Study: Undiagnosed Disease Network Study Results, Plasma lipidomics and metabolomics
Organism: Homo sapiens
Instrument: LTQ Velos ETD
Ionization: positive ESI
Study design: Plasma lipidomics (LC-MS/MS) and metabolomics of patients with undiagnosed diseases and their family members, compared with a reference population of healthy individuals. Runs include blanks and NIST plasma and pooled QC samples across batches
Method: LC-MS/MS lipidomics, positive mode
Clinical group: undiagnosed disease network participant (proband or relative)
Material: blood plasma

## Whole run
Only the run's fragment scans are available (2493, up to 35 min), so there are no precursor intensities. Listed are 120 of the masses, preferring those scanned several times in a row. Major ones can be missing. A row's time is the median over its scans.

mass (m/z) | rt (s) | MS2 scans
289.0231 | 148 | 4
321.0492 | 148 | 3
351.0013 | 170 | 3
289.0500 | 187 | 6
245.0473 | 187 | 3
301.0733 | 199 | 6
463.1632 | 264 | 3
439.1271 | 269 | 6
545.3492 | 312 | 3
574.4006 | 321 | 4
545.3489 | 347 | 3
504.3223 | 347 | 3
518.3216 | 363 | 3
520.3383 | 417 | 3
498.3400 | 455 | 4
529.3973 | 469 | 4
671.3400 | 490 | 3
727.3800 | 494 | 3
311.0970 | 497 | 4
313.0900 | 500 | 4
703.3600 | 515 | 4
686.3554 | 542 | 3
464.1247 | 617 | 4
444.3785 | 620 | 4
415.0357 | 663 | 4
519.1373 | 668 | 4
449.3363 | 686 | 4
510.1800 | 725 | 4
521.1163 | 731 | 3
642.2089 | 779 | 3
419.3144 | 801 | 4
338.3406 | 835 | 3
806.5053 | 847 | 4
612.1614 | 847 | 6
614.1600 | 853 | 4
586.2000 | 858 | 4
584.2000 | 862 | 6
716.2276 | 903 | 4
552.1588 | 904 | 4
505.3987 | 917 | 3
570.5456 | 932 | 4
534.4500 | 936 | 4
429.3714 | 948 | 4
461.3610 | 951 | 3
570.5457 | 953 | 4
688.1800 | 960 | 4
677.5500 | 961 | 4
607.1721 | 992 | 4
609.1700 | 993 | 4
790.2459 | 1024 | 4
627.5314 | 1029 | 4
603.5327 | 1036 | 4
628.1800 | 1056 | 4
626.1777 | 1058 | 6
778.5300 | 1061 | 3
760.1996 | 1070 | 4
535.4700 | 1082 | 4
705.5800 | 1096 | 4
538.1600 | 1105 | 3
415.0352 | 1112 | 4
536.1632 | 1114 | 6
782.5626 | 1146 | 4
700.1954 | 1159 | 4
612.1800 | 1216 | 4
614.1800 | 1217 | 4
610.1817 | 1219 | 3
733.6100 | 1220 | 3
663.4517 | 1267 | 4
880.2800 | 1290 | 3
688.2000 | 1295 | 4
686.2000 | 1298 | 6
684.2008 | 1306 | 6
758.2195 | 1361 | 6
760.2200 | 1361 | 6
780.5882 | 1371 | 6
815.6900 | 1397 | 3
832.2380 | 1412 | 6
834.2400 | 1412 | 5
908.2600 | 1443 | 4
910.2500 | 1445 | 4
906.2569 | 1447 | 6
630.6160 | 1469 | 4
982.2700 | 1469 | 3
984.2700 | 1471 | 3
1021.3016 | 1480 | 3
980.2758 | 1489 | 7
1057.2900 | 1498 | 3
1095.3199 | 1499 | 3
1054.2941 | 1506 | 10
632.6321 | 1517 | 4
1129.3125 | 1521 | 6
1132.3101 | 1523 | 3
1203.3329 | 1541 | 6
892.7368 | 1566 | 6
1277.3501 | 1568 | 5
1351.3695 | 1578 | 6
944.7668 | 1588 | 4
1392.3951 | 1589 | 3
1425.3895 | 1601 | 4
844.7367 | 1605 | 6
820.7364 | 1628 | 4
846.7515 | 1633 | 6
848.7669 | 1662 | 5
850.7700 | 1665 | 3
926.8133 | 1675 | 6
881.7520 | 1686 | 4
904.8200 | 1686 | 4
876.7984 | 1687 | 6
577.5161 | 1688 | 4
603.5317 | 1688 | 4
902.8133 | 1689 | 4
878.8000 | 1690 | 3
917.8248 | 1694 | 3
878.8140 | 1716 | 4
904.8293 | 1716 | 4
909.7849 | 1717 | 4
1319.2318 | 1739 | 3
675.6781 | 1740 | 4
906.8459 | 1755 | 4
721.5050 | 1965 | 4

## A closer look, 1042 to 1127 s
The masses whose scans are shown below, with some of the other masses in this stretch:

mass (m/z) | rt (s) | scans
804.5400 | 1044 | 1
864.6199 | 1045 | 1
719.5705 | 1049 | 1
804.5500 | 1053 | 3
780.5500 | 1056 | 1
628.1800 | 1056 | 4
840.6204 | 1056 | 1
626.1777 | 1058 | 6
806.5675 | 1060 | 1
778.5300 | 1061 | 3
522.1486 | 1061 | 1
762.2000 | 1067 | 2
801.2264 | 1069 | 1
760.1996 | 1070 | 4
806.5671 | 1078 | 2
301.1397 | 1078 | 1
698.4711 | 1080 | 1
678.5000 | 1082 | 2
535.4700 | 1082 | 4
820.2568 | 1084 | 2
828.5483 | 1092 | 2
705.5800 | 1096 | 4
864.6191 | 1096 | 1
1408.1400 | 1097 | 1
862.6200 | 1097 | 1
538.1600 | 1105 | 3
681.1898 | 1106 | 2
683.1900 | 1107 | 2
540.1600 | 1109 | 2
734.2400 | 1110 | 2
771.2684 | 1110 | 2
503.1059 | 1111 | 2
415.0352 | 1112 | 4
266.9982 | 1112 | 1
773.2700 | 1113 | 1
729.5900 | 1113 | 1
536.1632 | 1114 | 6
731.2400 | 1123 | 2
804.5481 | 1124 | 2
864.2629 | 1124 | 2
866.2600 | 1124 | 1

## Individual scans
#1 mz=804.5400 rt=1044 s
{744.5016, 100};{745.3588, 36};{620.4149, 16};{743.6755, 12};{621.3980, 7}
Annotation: Composition C44H78NNaO8P+; not identified further. What was isolated is the M+2 isotope of that ion.

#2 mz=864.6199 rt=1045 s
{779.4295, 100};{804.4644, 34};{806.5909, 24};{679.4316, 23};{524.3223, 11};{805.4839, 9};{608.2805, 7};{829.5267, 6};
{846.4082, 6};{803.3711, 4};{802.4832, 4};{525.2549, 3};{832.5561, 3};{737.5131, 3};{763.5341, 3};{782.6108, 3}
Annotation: Best ion formula, uncertain: C46H90NO11S+. This scan alone may not settle the call. Much of the strong signal is not assigned to this ion.

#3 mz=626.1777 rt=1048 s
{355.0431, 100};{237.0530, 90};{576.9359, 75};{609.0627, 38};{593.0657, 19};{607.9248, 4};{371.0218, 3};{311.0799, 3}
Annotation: Reads as siloxane background ion. This scan alone may not settle the call. Estimated probability 0.93.

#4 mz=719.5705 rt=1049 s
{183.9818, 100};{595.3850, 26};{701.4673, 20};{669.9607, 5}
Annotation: Best ion formula, uncertain: C39H80N2O7P+. This scan alone may not settle the call. Much of the strong signal is not assigned to this ion.

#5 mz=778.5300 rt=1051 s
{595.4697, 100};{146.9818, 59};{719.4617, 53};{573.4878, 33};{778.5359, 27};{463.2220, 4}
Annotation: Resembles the [M+Na]+ spectrum of PC 34:1 (m/z 782.5670); the precursor differs by -H4. Ion C42H78NNaO8P+, neutral C42H78NO8P. Likely change: four fewer hydrogens (two more double bonds or rings).
Peak formulas, by exact mass:
- 146.9818 = C2H5NaO4P+
- 778.5359 = precursor

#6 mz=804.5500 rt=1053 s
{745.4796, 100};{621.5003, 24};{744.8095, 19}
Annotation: Best ion formula, uncertain: C44H80NNaO8P+. Estimated probability 0.53.
Peak formulas, by exact mass:
- 745.4796 = C41H71NaO8P+ loss of C3H9N

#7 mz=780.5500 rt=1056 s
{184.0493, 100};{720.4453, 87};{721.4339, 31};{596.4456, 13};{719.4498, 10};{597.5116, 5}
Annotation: Best ion formula, uncertain: C44H79NO8P+. Much of the strong signal is not assigned to this ion.

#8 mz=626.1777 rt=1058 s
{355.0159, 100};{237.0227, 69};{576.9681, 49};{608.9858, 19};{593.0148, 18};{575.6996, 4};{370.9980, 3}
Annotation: Reads as siloxane background ion. This scan alone may not settle the call. Estimated probability 0.93.

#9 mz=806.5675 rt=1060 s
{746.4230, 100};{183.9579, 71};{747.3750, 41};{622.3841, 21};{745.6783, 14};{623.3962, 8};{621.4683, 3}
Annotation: Best ion formula, uncertain: C46H81NO8P+. This scan alone may not settle the call. Much of the strong signal is not assigned to this ion.

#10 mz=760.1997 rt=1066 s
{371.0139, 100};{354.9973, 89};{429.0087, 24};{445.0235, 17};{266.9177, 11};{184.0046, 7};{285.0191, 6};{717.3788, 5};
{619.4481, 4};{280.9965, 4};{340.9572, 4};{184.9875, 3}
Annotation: Reads as siloxane background ion. This scan alone may not settle the call. Estimated probability 0.93.

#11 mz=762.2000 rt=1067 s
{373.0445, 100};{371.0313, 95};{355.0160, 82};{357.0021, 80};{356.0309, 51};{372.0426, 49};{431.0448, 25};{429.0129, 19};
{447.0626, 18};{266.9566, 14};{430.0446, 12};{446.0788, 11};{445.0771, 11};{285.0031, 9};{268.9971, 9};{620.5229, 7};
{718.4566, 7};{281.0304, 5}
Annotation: Reads as siloxane background ion. This scan alone may not settle the call. Estimated probability 0.93.

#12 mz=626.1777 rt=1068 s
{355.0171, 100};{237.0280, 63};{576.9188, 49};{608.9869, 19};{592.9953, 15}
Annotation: Reads as siloxane background ion. This scan alone may not settle the call. Estimated probability 0.93.

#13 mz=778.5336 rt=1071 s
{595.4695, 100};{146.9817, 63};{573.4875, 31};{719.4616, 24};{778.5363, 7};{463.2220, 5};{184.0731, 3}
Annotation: Best ion formula, uncertain: C42H78NNaO8P+. Estimated probability 0.51.
Peak formulas, by exact mass:
- 146.9817 = C2H5NaO4P+
- 463.2220 = C23H37NaO6P+
- 573.4875 = C37H65O4+
- 719.4616 = C39H69NaO8P+ loss of C3H9N
- 778.5363 = precursor

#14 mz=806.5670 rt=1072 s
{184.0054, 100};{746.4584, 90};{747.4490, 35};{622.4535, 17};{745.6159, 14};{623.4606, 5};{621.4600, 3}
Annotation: Best ion formula, uncertain: C46H81NO8P+. Much of the strong signal is not assigned to this ion.

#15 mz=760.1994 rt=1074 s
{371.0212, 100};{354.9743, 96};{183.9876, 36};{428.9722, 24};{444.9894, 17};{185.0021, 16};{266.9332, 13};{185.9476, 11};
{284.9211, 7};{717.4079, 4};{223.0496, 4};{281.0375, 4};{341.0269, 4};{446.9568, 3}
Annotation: Reads as siloxane background ion. This scan alone may not settle the call. Estimated probability 0.93.

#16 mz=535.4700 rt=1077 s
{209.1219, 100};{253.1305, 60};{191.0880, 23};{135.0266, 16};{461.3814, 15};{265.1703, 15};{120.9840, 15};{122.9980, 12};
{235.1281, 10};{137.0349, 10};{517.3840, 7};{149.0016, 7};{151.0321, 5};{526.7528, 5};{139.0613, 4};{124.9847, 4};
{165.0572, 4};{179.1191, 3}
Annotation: Best ion formula, uncertain: C34H63O4+. This scan alone may not settle the call. Much of the strong signal is not assigned to this ion.

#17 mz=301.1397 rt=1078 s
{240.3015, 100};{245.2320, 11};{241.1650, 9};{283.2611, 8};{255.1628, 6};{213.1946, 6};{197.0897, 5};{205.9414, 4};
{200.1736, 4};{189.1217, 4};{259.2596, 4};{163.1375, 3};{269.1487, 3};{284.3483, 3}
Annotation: Best ion formula, uncertain: C16H22NaO4+. This scan alone may not settle the call.

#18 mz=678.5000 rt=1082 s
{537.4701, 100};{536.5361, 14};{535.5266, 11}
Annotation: Best ion formula, uncertain: C44H69ClNO2+. This scan alone may not settle the call.

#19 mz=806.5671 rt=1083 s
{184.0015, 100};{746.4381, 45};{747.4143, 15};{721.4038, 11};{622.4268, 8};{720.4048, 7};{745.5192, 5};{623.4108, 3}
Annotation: Best ion formula, uncertain: C46H81NO8P+. This scan alone may not settle the call.

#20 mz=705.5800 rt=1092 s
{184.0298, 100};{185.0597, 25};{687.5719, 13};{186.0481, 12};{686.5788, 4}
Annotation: Best ion formula, uncertain: C40H82O7P+. This scan alone may not settle the call.

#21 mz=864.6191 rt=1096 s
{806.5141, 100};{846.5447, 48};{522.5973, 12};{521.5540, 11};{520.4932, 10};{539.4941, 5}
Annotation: Best ion formula, uncertain: C46H88NO13+. What was isolated is the M+2 isotope of that ion.

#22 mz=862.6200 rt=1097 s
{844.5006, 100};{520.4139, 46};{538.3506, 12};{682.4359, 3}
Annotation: Best ion formula, uncertain: C46H88NO13+. This scan alone may not settle the call. Much of the strong signal is not assigned to this ion.

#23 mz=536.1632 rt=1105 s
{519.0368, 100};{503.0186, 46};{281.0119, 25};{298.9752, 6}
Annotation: Reads as siloxane background ion. This scan alone may not settle the call. Estimated probability 0.93.

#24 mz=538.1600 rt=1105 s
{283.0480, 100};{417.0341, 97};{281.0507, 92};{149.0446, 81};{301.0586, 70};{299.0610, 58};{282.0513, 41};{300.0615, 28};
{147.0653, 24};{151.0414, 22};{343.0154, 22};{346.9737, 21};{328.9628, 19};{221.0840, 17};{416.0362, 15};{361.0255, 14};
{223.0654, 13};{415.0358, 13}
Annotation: Small ions: 149.0446 C5H9O5+, 147.0653 C6H11O4+.

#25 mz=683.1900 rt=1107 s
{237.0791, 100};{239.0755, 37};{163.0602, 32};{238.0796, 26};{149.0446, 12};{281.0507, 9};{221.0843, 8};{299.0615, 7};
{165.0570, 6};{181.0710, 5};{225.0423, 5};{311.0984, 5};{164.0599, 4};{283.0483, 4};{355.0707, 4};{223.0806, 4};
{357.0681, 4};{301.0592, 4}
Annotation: Small ions: 163.0602 C6H11O5+, 149.0446 C5H9O5+. Often a marker: 163.0602 (hexose oxonium); isomers are possible.

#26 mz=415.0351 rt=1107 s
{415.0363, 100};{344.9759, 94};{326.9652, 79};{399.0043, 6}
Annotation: Reads as inorganic or metal-containing ion. Estimated probability 0.80.

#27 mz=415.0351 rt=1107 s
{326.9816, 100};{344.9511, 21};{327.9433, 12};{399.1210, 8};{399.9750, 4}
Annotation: Reads as inorganic or metal-containing ion. Estimated probability 0.80.

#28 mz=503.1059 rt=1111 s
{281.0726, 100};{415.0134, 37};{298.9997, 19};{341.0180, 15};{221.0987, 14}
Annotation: Reads as siloxane background ion. This scan alone may not settle the call. Estimated probability 0.93.

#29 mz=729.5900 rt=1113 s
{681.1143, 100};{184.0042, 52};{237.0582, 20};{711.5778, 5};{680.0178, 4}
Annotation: Best ion formula, uncertain: C41H82N2O6P+. This scan alone may not settle the call. Much of the strong signal is not assigned to this ion.

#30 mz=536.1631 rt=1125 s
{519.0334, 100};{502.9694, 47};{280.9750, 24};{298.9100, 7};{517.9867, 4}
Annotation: Reads as siloxane background ion. This scan alone may not settle the call. Estimated probability 0.93.

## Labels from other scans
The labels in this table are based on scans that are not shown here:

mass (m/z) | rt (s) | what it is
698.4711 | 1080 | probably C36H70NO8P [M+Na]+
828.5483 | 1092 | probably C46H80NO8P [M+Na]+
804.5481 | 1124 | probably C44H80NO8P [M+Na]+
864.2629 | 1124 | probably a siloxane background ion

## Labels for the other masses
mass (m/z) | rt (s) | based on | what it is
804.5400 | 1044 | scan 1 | perhaps an isotope peak of C44H78NNaO8P+
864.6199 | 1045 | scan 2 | tentatively C46H90NO11S+ (the spectrum may be mixed)
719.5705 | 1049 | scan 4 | tentatively C39H80N2O7P+ (the spectrum may be mixed)
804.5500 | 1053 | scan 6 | tentatively C44H80NNaO8P+
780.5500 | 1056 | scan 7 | tentatively C44H79NO8P+ (the spectrum may be mixed)
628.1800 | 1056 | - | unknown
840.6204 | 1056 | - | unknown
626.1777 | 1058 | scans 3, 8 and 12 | probably a siloxane background ion
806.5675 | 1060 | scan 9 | tentatively C46H81NO8P+ (the spectrum may be mixed)
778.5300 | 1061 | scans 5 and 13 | probably C42H78NO8P [M+Na]+
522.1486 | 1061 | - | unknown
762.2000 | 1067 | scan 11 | probably a siloxane background ion
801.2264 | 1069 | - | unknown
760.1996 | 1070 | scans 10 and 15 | probably a siloxane background ion
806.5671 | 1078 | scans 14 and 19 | tentatively C46H81NO8P+ (the spectrum may be mixed)
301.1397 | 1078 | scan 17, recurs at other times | tentatively C16H22NaO4+ (perhaps background, or a peak's tail)
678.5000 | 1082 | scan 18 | tentatively C44H69ClNO2+
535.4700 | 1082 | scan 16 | tentatively C34H63O4+ (the spectrum may be mixed)
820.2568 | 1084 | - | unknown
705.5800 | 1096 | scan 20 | tentatively C40H82O7P+
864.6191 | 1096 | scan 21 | perhaps an isotope peak of C46H88NO13+
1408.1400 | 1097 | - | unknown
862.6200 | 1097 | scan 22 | tentatively C46H88NO13+ (the spectrum may be mixed)
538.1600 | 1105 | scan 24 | unknown
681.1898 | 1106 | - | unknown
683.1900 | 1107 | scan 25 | unknown
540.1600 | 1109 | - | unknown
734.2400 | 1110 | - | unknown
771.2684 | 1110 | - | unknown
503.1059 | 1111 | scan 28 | probably a siloxane background ion
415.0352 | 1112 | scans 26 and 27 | probably an inorganic or metal-containing ion
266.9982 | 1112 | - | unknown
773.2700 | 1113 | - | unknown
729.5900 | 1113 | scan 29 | tentatively C41H82N2O6P+ (the spectrum may be mixed)
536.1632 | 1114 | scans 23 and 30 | probably a siloxane background ion
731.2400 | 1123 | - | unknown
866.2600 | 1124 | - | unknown